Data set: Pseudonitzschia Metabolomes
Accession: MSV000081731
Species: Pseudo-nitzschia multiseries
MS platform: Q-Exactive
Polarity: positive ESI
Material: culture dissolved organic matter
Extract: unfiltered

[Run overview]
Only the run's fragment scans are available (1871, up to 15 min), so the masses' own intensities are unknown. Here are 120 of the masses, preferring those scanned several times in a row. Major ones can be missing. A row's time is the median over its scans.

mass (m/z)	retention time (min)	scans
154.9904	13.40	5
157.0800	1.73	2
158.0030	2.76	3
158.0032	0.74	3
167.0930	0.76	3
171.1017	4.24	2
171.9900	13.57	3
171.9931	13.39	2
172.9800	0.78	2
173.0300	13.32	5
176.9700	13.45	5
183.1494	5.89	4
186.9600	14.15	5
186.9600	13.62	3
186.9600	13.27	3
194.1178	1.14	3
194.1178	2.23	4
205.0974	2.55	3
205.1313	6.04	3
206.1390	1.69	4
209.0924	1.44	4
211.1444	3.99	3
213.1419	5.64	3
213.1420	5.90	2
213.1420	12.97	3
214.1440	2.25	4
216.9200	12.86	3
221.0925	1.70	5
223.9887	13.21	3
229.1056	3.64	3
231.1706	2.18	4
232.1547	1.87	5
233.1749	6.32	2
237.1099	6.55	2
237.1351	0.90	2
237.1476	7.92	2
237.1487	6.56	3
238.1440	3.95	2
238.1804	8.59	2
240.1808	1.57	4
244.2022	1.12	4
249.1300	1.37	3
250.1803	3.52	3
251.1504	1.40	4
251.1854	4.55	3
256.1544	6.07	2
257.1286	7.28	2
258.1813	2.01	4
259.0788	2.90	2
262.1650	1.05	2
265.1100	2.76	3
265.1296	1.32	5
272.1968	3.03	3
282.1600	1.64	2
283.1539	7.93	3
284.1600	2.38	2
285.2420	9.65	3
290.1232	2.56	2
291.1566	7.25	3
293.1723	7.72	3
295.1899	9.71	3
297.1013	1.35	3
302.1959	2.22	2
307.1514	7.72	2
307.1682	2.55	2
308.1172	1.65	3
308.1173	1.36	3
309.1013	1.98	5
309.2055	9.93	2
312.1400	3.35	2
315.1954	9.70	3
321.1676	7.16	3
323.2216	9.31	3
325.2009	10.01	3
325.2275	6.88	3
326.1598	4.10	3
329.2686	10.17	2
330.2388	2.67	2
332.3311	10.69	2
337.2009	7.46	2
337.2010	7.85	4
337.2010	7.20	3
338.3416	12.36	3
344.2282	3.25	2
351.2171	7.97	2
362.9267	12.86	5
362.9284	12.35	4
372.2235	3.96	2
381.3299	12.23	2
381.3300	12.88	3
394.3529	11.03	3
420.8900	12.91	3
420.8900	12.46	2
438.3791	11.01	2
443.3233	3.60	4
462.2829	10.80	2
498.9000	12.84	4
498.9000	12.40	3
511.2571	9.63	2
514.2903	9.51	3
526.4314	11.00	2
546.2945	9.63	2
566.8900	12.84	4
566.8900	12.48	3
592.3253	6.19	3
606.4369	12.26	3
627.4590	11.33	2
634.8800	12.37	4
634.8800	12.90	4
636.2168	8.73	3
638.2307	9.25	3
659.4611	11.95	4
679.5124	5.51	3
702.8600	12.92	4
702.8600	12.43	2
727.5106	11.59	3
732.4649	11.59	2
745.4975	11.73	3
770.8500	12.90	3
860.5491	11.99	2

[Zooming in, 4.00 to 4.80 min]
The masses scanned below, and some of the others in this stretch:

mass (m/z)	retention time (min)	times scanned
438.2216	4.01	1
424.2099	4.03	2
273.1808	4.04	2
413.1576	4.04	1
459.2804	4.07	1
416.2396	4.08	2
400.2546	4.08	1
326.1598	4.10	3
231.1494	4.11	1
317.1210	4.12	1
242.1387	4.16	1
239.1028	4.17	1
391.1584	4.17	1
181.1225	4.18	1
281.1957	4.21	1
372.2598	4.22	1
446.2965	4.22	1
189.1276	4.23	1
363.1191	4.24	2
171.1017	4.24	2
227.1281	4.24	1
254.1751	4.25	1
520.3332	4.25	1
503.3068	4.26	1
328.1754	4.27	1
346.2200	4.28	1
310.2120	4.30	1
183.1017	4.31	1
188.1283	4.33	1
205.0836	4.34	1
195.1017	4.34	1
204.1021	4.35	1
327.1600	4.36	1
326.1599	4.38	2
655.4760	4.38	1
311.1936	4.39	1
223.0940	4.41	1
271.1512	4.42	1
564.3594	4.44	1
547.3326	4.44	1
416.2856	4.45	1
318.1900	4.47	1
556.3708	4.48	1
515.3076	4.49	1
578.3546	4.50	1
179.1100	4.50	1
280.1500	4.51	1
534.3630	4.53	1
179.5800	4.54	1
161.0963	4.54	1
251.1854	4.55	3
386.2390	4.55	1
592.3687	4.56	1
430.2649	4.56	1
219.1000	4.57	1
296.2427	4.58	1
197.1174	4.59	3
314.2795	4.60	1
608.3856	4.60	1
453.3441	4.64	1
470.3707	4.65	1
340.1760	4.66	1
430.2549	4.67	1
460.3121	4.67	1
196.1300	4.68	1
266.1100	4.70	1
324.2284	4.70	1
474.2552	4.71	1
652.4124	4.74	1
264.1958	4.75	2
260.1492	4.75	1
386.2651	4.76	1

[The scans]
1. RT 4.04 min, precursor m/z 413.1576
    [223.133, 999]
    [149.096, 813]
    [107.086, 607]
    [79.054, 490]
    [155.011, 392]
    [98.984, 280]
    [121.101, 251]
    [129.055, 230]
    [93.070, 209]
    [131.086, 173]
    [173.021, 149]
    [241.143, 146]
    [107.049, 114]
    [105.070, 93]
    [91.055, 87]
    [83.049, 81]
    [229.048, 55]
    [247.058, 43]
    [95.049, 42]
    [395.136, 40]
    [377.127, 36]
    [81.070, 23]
Best ion formula, uncertain: C21H26NaO7+.
Peaks: 79.054 C6H7+; 83.049 C5H7O+; 91.055 C7H7+; 93.070 C7H9+; 95.049 C6H7O+; 105.070 C8H9+; 107.049 C7H7O+; 107.086 C8H11+; 121.101 C9H13+; 129.055 C6H9O3+; 131.086 C10H11+; 149.096 C10H13O+; 173.021 C8H6NaO3+; 223.133 C13H19O3+; 229.048 C11H10NaO4+; 241.143 C13H21O4+; 247.058 C11H12NaO5+

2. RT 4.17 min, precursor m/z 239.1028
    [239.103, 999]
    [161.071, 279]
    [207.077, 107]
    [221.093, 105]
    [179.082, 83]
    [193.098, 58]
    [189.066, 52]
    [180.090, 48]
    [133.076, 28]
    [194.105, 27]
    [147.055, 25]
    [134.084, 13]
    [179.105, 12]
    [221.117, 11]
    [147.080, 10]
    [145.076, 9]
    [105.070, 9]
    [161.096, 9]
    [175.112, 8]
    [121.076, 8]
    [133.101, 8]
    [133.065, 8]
Ion C11H15N2O4+, likely [M+H]+ of C11H14N2O4; structure open.
Peaks: 133.076 C8H9N2+; 147.055 C8H7N2O+ (loss of C3H8O3); 161.071 C9H9N2O+ (loss of C2H6O3); 179.082 C9H11N2O2+ (loss of C2H4O2); 180.090 C9H12N2O2+•; 189.066 C10H9N2O2+; 193.098 C10H13N2O2+ (loss of CH2O2); 207.077 C10H11N2O3+ (loss of CH4O); 221.093 C11H13N2O3+ (loss of H2O); 239.103 precursor
Chance of each structure for C11H14N2O4 [M+H]+: 3-[5-(3-methoxy-3-oxopropyl)pyrazin-2-yl]propanoic acid, COC(=O)CCc1cnc(CCC(=O)O)cn1 (17%); other (83%)

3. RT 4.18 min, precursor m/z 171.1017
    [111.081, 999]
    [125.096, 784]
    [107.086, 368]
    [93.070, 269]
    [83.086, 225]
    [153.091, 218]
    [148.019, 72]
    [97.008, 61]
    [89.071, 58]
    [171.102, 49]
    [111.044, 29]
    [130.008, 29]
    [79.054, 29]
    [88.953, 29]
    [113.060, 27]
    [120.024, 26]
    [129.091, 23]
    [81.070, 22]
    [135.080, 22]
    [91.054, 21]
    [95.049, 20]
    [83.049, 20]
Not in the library, but it fragments like 3-phenyllactic acid (O=C(O)C(O)Cc1ccccc1) offset by +4.0313 = +H4. Ion C9H15O3+, neutral C9H14O3. Likely change: four more hydrogens. Treat the relationship as a lead only.
Peaks: 79.054 C6H7+ (loss of C3H8O3); 81.070 C6H9+ (loss of C3H6O3); 83.086 C6H11+ (loss of C3H4O3); 91.054 C7H7+; 93.070 C7H9+ (loss of C2H6O3); 107.086 C8H11+ (loss of CH2O2 + H2O); 111.081 C7H11O+ (loss of C2H4O2); 125.096 C8H13O+ (loss of CH2O2); 135.080 C9H11O+ (loss of 2 H2O); 153.091 C9H13O2+ (loss of H2O); 171.102 precursor

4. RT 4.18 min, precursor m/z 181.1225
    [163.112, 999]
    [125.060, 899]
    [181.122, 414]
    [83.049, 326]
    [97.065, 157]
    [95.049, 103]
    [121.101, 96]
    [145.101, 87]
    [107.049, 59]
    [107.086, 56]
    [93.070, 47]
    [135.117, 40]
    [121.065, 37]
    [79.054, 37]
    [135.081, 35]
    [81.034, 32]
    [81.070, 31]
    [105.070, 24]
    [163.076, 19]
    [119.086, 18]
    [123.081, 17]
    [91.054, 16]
Ion C11H17O2+, likely [M+H]+ of C11H16O2; structure open.
Peaks: 83.049 C5H7O+ (loss of C6H10O); 93.070 C7H9+ (loss of C4H8O2); 95.049 C6H7O+ (loss of C5H10O); 97.065 C6H9O+ (loss of C5H8O); 107.049 C7H7O+ (loss of C4H10O); 107.086 C8H11+ (loss of C3H6O2); 121.101 C9H13+ (loss of C2H4O2); 125.060 C7H9O2+ (loss of C4H8); 135.117 C10H15+ (loss of CH2O2); 145.101 C11H13+ (loss of 2 H2O); 163.112 C11H15O+ (loss of H2O); 181.122 precursor
Chance of each structure for C11H16O2 [M+H]+: 3-methyl-1-(7-oxabicyclo[2.2.1]heptan-2-yl)but-2-en-1-one, CC(C)=CC(=O)C1CC2CCC1O2 (10%); 2,2-dimethyl-5,6,7,8-tetrahydro-3H-chromen-4-one, CC1(C)CC(=O)C2=C(CCCC2)O1 (6%); CC(C)=CC(=O)CC1CCCC1=O (in silico) (3%); other (81%)

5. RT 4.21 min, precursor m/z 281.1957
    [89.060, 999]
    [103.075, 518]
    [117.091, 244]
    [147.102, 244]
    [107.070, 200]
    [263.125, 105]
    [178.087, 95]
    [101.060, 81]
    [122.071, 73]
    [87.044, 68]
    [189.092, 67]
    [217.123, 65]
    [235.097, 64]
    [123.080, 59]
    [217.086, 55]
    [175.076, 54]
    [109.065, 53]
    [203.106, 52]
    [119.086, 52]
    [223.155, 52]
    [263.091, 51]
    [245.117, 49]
Ion C13H29O6+, likely [M+H]+ of C13H28O6; structure open. Likely class: Organooxygen compounds.
Peaks: 87.044 C4H7O2+; 89.060 C4H9O2+; 101.060 C5H9O2+; 103.075 C5H11O2+; 107.070 C4H11O3+; 109.065 C7H9O+; 117.091 C6H13O2+; 119.086 C9H11+; 123.080 C8H11O+; 147.102 C7H15O3+; 223.155 C10H23O5+ (loss of C3H6O)

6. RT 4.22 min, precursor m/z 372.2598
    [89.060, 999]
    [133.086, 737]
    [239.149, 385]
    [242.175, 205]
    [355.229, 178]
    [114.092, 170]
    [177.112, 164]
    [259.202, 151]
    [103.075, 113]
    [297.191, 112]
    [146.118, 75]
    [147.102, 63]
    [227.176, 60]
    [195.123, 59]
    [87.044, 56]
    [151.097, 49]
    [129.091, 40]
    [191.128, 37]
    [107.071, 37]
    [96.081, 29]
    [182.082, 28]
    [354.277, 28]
Ion formula C16H38NO8+; adduct and structure open. Likely class: Organooxygen compounds.
Peaks: 87.044 C4H7O2+; 89.060 C4H9O2+; 103.075 C5H11O2+; 133.086 C6H13O3+; 147.102 C7H15O3+; 151.097 C6H15O4+; 177.112 C8H17O4+; 195.123 C8H19O5+; 239.149 C10H23O6+; 242.175 C13H24NO3+; 297.191 C13H29O7+ (loss of C3H9NO)

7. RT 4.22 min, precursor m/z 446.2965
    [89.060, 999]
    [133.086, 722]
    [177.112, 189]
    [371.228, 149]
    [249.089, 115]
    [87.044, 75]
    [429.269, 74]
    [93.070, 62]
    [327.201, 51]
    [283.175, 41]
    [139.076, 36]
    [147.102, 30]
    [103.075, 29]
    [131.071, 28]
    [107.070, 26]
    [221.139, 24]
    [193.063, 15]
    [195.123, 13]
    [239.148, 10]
Ion C19H44NO10+, likely [M+NH4]+ of C19H40O10; structure open. Likely class: Organooxygen compounds.
Peaks: 87.044 C4H7O2+; 89.060 C4H9O2+; 93.070 C7H9+; 133.086 C6H13O3+; 177.112 C8H17O4+; 283.175 C12H27O7+; 327.201 C14H31O8+; 371.228 C16H35O9+ (loss of C3H9NO); 429.269 C19H41O10+ (loss of NH3)
Chance of each structure for C19H40O10 [M+NH4]+: CC(O)COCCOCCOCCOCCOCCOCCOCCOCCO (27%); CC(CO)OCCOCCOCCOCCOCCOCCOCCOCCO (in silico) (9%); nonaethylene glycol monomethyl ether, COCCOCCOCCOCCOCCOCCOCCOCCOCCO (7%); OCCCOCCOCCOCCOCCOCCOCCOCCOCCO (in silico) (4%); other (53%)

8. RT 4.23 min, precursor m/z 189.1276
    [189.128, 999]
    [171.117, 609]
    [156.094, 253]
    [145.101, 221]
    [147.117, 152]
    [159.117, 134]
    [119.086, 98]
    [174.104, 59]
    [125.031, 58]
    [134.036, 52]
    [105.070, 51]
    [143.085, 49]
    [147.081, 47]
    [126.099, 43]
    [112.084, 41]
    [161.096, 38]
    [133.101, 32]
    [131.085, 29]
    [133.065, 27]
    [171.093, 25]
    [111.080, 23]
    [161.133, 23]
Ion formula C13H17O+; adduct and structure open.
Peaks: 105.070 C8H9+ (loss of C5H8O); 119.086 C9H11+ (loss of C4H6O); 131.085 C10H11+ (loss of C3H6O); 133.065 C9H9O+ (loss of C4H8); 133.101 C10H13+ (loss of C3H4O); 143.085 C11H11+ (loss of C2H6O); 145.101 C11H13+ (loss of C2H4O); 147.081 C10H11O+ (loss of C3H6); 147.117 C11H15+ (loss of C2H2O); 156.094 C12H12+•; 159.117 C12H15+ (loss of CH2O); 161.096 C11H13O+ (loss of C2H4); 171.117 C13H15+ (loss of H2O); 189.128 precursor

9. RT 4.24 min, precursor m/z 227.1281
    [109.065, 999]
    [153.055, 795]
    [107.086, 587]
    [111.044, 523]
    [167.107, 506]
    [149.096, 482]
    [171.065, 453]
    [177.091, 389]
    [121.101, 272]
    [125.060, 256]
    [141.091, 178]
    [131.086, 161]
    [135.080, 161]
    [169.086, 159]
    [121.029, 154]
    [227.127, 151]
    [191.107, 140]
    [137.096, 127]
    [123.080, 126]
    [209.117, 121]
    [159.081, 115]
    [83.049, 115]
Ion formula C12H19O4+; adduct and structure open.
Peaks: 83.049 C5H7O+; 107.086 C8H11+; 109.065 C7H9O+; 111.044 C6H7O2+; 121.029 C7H5O2+; 121.101 C9H13+; 123.080 C8H11O+; 125.060 C7H9O2+; 131.086 C10H11+; 135.080 C9H11O+ (loss of C3H8O3); 137.096 C9H13O+ (loss of C3H6O3); 141.091 C8H13O2+ (loss of C4H6O2); 149.096 C10H13O+ (loss of C2H6O3); 153.055 C8H9O3+ (loss of C4H10O); 159.081 C11H11O+; 167.107 C10H15O2+ (loss of C2H4O2); 169.086 C9H13O3+ (loss of C3H6O); 171.065 C8H11O4+ (loss of C4H8); 177.091 C11H13O2+; 191.107 C12H15O2+ (loss of 2 H2O); 209.117 C12H17O3+ (loss of H2O); 227.127 precursor

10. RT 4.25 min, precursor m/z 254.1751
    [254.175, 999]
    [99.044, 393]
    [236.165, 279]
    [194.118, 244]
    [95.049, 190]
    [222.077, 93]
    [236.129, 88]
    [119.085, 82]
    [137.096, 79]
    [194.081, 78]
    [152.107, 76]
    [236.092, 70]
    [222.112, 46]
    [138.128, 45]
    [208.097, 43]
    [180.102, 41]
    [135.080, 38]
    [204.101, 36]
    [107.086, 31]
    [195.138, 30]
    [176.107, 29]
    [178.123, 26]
Ion formula C14H24NO3+; adduct and structure open.
Peaks: 95.049 C6H7O+; 99.044 C5H7O2+; 107.086 C8H11+; 119.085 C9H11+; 135.080 C9H11O+; 137.096 C9H13O+; 138.128 C9H16N+; 152.107 C9H14NO+; 176.107 C11H14NO+; 178.123 C11H16NO+ (loss of C3H8O2); 180.102 C10H14NO2+ (loss of C4H10O); 194.118 C11H16NO2+ (loss of C3H8O); 195.138 C12H19O2+ (loss of C2H5NO); 236.165 C14H22NO2+ (loss of H2O); 254.175 precursor

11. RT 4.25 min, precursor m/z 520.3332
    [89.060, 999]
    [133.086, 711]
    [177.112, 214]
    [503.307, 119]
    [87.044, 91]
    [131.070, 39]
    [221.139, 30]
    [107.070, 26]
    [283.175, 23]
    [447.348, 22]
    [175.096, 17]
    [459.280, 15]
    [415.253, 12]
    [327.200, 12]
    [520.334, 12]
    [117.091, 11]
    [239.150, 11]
C22H46O12, seen as [M+NH4]+. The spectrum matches undecaethylene glycol, OCCOCCOCCOCCOCCOCCOCCOCCOCCOCCOCCO (MSI level 2). Belongs to Organooxygen compounds.
Peaks: 87.044 C4H7O2+; 89.060 C4H9O2+; 131.070 C6H11O3+; 133.086 C6H13O3+; 175.096 C8H15O4+; 177.112 C8H17O4+; 221.139 C10H21O5+; 503.307 C22H47O12+ (loss of NH3); 520.334 precursor

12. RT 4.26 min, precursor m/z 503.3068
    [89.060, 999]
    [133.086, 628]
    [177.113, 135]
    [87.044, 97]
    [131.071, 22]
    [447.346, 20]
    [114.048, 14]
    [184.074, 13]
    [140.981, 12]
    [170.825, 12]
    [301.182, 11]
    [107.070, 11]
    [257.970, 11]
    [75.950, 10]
Elutes with scan 11, and together they fit one molecule, C22H46O12, as [M+NH4]+ there and [M+H]+ here. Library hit: undecaethylene glycol; C22H46O12; [M+H]+; C(COCCOCCOCCOCCOCCOCCOCCO)OCCOCCOCCO. Class: Organic oxygen compounds / Organooxygen compounds.
Peaks: 87.044 C4H7O2+; 89.060 C4H9O2+; 107.070 C4H11O3+; 131.071 C6H11O3+; 133.086 C6H13O3+; 177.113 C8H17O4+

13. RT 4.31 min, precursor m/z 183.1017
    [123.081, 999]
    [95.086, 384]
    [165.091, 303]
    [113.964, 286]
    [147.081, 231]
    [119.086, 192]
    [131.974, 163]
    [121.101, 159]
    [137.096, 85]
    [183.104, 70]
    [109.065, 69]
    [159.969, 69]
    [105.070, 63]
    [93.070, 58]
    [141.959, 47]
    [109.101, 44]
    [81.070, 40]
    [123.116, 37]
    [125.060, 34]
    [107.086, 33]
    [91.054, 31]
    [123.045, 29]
Ion formula C10H15O3+; adduct and structure open.
Peaks: 93.070 C7H9+ (loss of C3H6O3); 95.086 C7H11+ (loss of C3H4O3); 105.070 C8H9+ (loss of C2H6O3); 109.065 C7H9O+ (loss of C3H6O2); 109.101 C8H13+ (loss of C2H2O3); 119.086 C9H11+ (loss of CH2O2 + H2O); 121.101 C9H13+ (loss of CH2O3); 123.081 C8H11O+ (loss of C2H4O2); 137.096 C9H13O+ (loss of CH2O2); 147.081 C10H11O+ (loss of 2 H2O); 165.091 C10H13O2+ (loss of H2O); 183.104 precursor

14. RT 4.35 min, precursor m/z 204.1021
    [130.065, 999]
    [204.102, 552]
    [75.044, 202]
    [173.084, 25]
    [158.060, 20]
Ion formula C12H14NO2+; adduct and structure open.
Peaks: 75.044 C3H7O2+; 130.065 C9H8N+ (loss of C3H6O2); 204.102 precursor

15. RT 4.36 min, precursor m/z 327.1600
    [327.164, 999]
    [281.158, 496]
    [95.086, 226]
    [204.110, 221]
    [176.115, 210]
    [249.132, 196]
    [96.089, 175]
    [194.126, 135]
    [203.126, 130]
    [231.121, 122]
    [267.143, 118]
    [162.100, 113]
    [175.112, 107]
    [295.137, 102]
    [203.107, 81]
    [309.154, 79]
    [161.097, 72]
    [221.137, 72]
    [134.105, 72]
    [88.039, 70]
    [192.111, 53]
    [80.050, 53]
By mass alone: 95.086 C7H11+, 88.039 C3H6NO2+, 80.050 C5H6N+.

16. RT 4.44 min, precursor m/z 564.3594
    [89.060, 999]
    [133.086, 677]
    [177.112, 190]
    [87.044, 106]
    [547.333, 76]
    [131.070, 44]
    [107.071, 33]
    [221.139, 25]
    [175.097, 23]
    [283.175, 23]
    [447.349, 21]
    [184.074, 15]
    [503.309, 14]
Neutral formula C24H50O13 ([M+NH4]+); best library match dodecaethylene glycol, SMILES OCCOCCOCCOCCOCCOCCOCCOCCOCCOCCOCCOCCO. Compound class: Organic oxygen compounds > Organooxygen compounds.
Peaks: 87.044 C4H7O2+; 89.060 C4H9O2+; 131.070 C6H11O3+; 133.086 C6H13O3+; 175.097 C8H15O4+; 177.112 C8H17O4+; 221.139 C10H21O5+; 547.333 C24H51O13+ (loss of NH3)

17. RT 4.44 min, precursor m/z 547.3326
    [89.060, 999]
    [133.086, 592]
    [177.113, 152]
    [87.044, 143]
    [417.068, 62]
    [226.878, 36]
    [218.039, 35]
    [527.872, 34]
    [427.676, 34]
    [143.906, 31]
Appears at about the same time as scan 16, and together they fit one molecule, C24H50O13, as [M+NH4]+ there and [M+H]+ here. Likely dodecaethylene glycol, OCCOCCOCCOCCOCCOCCOCCOCCOCCOCCOCCOCCO (C24H50O13, [M+H]+). Likely class: Organooxygen compounds.
Peaks: 87.044 C4H7O2+; 89.060 C4H9O2+; 133.086 C6H13O3+; 177.113 C8H17O4+
Chance of each structure for C24H50O13 [M+H]+: dodecaethylene glycol, OCCOCCOCCOCCOCCOCCOCCOCCOCCOCCOCCOCCO (83%); other (17%)

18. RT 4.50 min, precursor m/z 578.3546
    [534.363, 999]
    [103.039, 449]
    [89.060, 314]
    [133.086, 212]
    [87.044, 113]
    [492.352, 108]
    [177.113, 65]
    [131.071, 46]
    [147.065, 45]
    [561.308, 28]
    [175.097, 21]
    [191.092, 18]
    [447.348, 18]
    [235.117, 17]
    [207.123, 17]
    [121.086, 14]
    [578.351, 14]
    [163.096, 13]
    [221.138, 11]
Ion C27H49N5NaO7+, likely [M+Na]+ of C27H49N5O7; structure open. Another ion of the same compound would help confirm this.
Peaks: 87.044 C4H7O2+; 103.039 C4H7O3+; 131.071 C6H11O3+; 147.065 C6H11O4+; 492.352 C24H47N5NaO4+ (loss of C3H2O3); 534.363 C26H49N5NaO5+ (loss of CO2); 578.351 precursor

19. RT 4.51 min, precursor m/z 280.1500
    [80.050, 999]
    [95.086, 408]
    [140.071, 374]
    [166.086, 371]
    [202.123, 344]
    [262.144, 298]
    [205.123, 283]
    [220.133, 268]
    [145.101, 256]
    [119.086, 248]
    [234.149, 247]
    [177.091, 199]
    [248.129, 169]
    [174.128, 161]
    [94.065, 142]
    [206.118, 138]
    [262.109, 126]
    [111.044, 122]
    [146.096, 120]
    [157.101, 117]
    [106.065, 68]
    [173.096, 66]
By mass alone: 174.128 C12H16N+, 106.065 C7H8N+, 95.086 C7H11+, 94.065 C6H8N+, 80.050 C5H6N+.

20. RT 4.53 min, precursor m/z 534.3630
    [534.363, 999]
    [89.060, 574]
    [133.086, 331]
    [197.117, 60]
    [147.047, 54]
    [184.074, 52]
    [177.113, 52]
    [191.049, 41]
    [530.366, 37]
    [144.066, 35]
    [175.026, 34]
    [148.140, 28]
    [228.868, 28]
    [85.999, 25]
By mass alone: 144.066 C6H10NO3+, 133.086 C6H13O3+, 89.060 C4H9O2+.

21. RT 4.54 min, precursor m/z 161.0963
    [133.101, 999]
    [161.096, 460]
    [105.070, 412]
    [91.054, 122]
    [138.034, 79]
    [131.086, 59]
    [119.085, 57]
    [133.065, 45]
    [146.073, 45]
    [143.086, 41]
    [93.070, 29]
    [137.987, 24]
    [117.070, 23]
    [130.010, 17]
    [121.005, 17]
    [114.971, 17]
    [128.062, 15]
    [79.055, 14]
Ion formula C11H13O+; adduct and structure open. Possibly formed in the source.
Peaks: 91.054 C7H7+ (loss of C4H6O); 105.070 C8H9+ (loss of C3H4O); 119.085 C9H11+ (loss of C2H2O); 131.086 C10H11+ (loss of CH2O); 133.065 C9H9O+ (loss of C2H4); 133.101 C10H13+ (loss of CO); 143.086 C11H11+ (loss of H2O); 161.096 precursor

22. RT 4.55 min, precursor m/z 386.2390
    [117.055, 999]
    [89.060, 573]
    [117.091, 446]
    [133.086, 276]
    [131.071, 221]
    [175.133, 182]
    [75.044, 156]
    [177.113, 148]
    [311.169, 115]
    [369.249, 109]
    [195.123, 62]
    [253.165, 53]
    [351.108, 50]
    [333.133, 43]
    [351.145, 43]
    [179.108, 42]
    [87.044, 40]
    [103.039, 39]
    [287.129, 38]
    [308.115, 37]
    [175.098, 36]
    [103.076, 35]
Best ion formula, uncertain: C16H36NO9+.
Peaks: 75.044 C3H7O2+; 89.060 C4H9O2+; 117.055 C5H9O3+; 117.091 C6H13O2+; 131.071 C6H11O3+; 133.086 C6H13O3+; 175.133 C9H19O3+; 177.113 C8H17O4+; 179.108 C11H15O2+; 195.123 C8H19O5+; 253.165 C11H25O6+

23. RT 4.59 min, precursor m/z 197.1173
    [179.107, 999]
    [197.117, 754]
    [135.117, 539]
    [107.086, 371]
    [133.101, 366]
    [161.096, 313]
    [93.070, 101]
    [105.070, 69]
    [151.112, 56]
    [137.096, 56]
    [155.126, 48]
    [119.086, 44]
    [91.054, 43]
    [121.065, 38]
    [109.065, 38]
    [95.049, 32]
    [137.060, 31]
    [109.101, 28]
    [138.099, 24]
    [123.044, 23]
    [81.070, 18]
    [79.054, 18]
Level 2: Loliolide | C11H16O3 | [M+H]+ | CC1(C)CC(O)CC2(C)OC(=O)C=C12.
Peaks: 79.054 C6H7+; 81.070 C6H9+; 91.054 C7H7+; 93.070 C7H9+; 95.049 C6H7O+; 105.070 C8H9+ (loss of C3H8O3); 107.086 C8H11+ (loss of C3H6O3); 109.065 C7H9O+ (loss of C4H8O2); 109.101 C8H13+ (loss of C3H4O3); 119.086 C9H11+ (loss of C2H6O3); 121.065 C8H9O+ (loss of C3H8O2); 123.044 C7H7O2+ (loss of C4H10O); 133.101 C10H13+ (loss of CH2O2 + H2O); 135.117 C10H15+ (loss of CH2O3); 137.060 C8H9O2+ (loss of C3H8O); 137.096 C9H13O+ (loss of C2H4O2); 151.112 C10H15O+ (loss of CH2O2); 161.096 C11H13O+ (loss of 2 H2O); 179.107 C11H15O2+ (loss of H2O); 197.117 precursor

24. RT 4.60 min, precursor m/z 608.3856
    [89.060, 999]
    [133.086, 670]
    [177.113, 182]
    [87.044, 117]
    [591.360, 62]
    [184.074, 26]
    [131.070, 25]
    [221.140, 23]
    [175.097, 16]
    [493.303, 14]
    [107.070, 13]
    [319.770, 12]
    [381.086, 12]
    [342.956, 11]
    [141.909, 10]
[M+NH4]+ of C26H54O14: HO-PEG13-OH, OCCOCCOCCOCCOCCOCCOCCOCCOCCOCCOCCOCCOCCO.
Peaks: 87.044 C4H7O2+; 89.060 C4H9O2+; 133.086 C6H13O3+; 177.113 C8H17O4+; 591.360 C26H55O14+ (loss of NH3)
Chance of each structure for C26H54O14 [M+NH4]+: HO-PEG13-OH, OCCOCCOCCOCCOCCOCCOCCOCCOCCOCCOCCOCCOCCO (97%); other (3%)

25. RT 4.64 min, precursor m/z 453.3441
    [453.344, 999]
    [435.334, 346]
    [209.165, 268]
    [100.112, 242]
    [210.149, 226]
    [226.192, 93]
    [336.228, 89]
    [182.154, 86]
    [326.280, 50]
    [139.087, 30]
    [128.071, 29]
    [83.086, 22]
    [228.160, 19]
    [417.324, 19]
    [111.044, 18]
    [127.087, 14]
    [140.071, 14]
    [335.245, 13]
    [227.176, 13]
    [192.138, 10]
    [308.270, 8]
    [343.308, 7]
Ion formula C24H45N4O4+; adduct and structure open.
Peaks: 83.086 C6H11+; 100.112 C6H14N+; 111.044 C6H7O2+; 127.087 C6H11N2O+; 128.071 C6H10NO2+; 139.087 C7H11N2O+; 140.071 C7H10NO2+; 182.154 C11H20NO+; 209.165 C12H21N2O+; 210.149 C12H20NO2+; 226.192 C12H24N3O+; 228.160 C12H22NO3+; 326.280 C18H36N3O2+; 336.228 C18H30N3O3+; 417.324 C24H41N4O2+ (loss of 2 H2O); 435.334 C24H43N4O3+ (loss of H2O); 453.344 precursor

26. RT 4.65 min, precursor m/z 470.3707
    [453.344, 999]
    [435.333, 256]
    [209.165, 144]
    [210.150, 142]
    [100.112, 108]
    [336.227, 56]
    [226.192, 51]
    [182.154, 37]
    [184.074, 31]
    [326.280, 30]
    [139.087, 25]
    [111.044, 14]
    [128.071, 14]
[M+NH4]+ of C24H44N4O4; best candidate, uncertain: O=C1CCCCC(=O)NCCCCCCNC(=O)CCCCC(=O)NCCCCCCN1.
Peaks: 100.112 C6H14N+; 209.165 C12H21N2O+; 210.150 C12H20NO2+; 226.192 C12H24N3O+; 435.333 C24H43N4O3+ (loss of H2O + NH3); 453.344 C24H45N4O4+ (loss of NH3)
Chance of each structure for C24H44N4O4 [M+NH4]+: O=C1CCCCC(=O)NCCCCCCNC(=O)CCCCC(=O)NCCCCCCN1 (68%); other (32%)

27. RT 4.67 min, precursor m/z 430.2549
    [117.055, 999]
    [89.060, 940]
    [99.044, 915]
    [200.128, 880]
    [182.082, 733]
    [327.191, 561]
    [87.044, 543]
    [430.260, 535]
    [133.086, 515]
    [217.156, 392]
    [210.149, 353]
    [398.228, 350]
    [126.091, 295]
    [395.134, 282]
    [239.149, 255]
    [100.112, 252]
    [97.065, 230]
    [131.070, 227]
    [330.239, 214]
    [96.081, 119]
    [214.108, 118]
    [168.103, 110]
Ranked ion formulas (unconfirmed): C20H36N3O7+ 0.69. If right, neutral C20H35N3O7, [M+H]+. Under C20H36N3O7+: peaks explained: 398.228 C19H32N3O6+, 330.239 C16H32N3O4+, 327.191 C16H27N2O5+, 239.149 C10H23O6+, 217.156 C10H21N2O3+, 214.108 C10H16NO4+, 210.149 C12H20NO2+, 200.128 C10H18NO3+, 182.082 C9H12NO3+, 168.103 C9H14NO2+, 133.086 C6H13O3+, 131.070 C6H11O3+, 126.091 C7H12NO+, 117.055 C5H9O3+, 100.112 C6H14N+, 99.044 C5H7O2+, 97.065 C6H9O+, 96.081 C6H10N+, 89.060 C4H9O2+, 87.044 C4H7O2+. Mass differences fit CH4O to 398.228.

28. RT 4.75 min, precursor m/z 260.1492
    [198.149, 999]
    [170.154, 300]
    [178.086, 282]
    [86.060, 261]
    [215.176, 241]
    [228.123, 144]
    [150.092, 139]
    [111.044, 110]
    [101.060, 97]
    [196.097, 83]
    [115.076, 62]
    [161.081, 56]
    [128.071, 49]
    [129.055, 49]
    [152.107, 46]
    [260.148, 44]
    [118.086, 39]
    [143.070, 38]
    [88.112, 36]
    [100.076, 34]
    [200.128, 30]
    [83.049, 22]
Ion C12H22NO5+, likely [M+H]+ of C12H21NO5; structure open.
Peaks: 86.060 C4H8NO+; 101.060 C5H9O2+; 111.044 C6H7O2+; 115.076 C6H11O2+; 128.071 C6H10NO2+; 129.055 C6H9O3+; 150.092 C9H12NO+; 152.107 C9H14NO+; 161.081 C7H13O4+ (loss of C5H9NO); 170.154 C10H20NO+ (loss of C2H2O4); 178.086 C10H12NO2+; 196.097 C10H14NO3+; 198.149 C11H20NO2+ (loss of CH2O3); 228.123 C11H18NO4+ (loss of CH4O); 260.148 precursor
Chance of each structure for C12H21NO5 [M+H]+: O=C(O)CCCCCCC(=O)NCCCC(=O)O (in silico) (10%); other (90%)

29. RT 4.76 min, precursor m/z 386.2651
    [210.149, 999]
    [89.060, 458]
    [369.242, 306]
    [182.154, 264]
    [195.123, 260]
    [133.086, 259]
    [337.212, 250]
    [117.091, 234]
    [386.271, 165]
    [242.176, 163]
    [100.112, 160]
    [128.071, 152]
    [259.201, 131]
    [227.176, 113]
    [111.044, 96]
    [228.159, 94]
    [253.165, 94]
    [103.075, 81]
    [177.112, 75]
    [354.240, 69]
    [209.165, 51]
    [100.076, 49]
Ion C19H36N3O5+, likely [M+H]+ of C19H35N3O5; structure open.
Peaks: 100.076 C5H10NO+; 100.112 C6H14N+; 103.075 C5H11O2+; 111.044 C6H7O2+; 117.091 C6H13O2+; 128.071 C6H10NO2+; 182.154 C11H20NO+; 195.123 C8H19O5+; 209.165 C12H21N2O+; 210.149 C12H20NO2+; 227.176 C12H23N2O2+; 228.159 C12H22NO3+; 242.176 C13H24NO3+; 259.201 C13H27N2O3+; 337.212 C18H29N2O4+; 354.240 C18H32N3O4+ (loss of CH4O)

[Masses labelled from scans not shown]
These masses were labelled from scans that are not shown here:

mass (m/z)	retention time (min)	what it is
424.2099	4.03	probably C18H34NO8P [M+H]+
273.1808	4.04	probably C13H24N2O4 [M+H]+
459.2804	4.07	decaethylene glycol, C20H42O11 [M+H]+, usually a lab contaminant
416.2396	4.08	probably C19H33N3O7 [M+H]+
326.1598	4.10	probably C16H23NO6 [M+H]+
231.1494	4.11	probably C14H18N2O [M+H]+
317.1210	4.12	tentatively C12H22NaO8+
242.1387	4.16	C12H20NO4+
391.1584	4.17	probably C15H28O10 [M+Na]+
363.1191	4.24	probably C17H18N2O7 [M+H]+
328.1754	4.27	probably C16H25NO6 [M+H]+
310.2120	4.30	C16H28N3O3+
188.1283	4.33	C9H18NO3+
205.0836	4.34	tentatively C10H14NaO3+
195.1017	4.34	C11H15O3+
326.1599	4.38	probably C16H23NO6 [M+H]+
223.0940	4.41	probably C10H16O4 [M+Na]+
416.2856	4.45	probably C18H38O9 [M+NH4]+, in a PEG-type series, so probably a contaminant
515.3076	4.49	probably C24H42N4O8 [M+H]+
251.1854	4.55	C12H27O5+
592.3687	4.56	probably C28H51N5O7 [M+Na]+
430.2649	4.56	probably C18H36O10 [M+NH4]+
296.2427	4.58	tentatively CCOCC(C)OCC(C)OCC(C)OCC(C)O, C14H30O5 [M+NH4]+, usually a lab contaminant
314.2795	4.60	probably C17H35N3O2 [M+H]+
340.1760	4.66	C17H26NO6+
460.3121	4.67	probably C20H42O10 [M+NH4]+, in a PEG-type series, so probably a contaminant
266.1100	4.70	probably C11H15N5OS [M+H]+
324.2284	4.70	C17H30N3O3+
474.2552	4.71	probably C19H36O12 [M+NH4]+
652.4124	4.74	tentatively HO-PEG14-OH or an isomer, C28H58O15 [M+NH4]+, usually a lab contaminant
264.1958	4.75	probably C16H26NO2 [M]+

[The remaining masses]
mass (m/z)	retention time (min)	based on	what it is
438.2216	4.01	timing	probably [M+Na]+ of the molecule that gives 416.2396 (C19H33N3O7)
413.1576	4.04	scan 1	tentatively C21H26NaO7+
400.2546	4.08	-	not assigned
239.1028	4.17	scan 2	probably C11H14N2O4 [M+H]+
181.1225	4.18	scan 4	probably C11H16O2 [M+H]+
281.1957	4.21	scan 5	probably C13H28O6 [M+H]+
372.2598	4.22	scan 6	C16H38NO8+, in a PEG-type series, so probably a contaminant
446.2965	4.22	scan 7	probably C19H40O10 [M+NH4]+, in a PEG-type series, so probably a contaminant
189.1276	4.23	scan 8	C13H17O+
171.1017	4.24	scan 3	C9H15O3+
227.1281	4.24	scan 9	C12H19O4+
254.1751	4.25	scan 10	C14H24NO3+
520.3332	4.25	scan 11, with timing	probably [M+NH4]+ of the molecule that gives 503.3068 (putatively undecaethylene glycol), usually a lab contaminant
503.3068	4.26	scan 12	putatively undecaethylene glycol, C22H46O12 [M+H]+, usually a lab contaminant
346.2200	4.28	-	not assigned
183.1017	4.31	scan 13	C10H15O3+
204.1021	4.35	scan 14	C12H14NO2+
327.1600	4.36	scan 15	not assigned
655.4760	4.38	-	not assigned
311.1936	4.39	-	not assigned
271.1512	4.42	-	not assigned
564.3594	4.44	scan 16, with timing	probably [M+NH4]+ of the molecule that gives 547.3326 (likely dodecaethylene glycol), usually a lab contaminant
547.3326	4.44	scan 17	likely dodecaethylene glycol, C24H50O13 [M+H]+, usually a lab contaminant
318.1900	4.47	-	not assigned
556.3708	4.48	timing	probably [M+H]+ of the molecule that gives 578.3546 (C27H49N5O7)
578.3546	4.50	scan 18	probably C27H49N5O7 [M+Na]+
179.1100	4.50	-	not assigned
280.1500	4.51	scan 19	not assigned
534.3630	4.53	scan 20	not assigned
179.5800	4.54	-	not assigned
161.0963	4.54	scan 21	C11H13O+
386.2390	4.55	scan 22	tentatively C16H36NO9+
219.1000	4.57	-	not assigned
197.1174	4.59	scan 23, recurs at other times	putatively Loliolide, C11H16O3 [M+H]+ (perhaps background, or a peak's tail)
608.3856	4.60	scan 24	HO-PEG13-OH, C26H54O14 [M+NH4]+, usually a lab contaminant
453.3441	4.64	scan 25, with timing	probably [M+H]+ of the molecule that gives 470.3707 (tentatively O=C1CCCCC(=O)NCCCCCCNC(=O)CCCCC(=O)NCCCCCCN1), usually a lab contaminant
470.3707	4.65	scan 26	tentatively O=C1CCCCC(=O)NCCCCCCNC(=O)CCCCC(=O)NCCCCCCN1, C24H44N4O4 [M+NH4]+, usually a lab contaminant
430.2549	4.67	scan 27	not assigned
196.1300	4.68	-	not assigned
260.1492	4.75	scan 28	probably C12H21NO5 [M+H]+
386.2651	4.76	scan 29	probably C19H35N3O5 [M+H]+

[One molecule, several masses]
- At 4.08 min, 2 masses probably come from one molecule, C19H33N3O7: 416.2396 [M+H]+ and 438.2216 [M+Na]+.
- At 4.26 min, 2 masses probably come from one molecule, putatively undecaethylene glycol (C22H46O12), usually a lab contaminant: 503.3068 [M+H]+ and 520.3332 [M+NH4]+.
- At 4.44 min, 2 masses probably come from one molecule, likely dodecaethylene glycol (C24H50O13), usually a lab contaminant: 547.3326 [M+H]+ and 564.3594 [M+NH4]+.
- At 4.50 min, 2 masses probably come from one molecule, C27H49N5O7: 578.3546 [M+Na]+ and 556.3708 [M+H]+.
- At 4.65 min, 2 masses probably come from one molecule, tentatively O=C1CCCCC(=O)NCCCCCCNC(=O)CCCCC(=O)NCCCCCCN1 (C24H44N4O4), usually a lab contaminant: 470.3707 [M+NH4]+ and 453.3441 [M+H]+.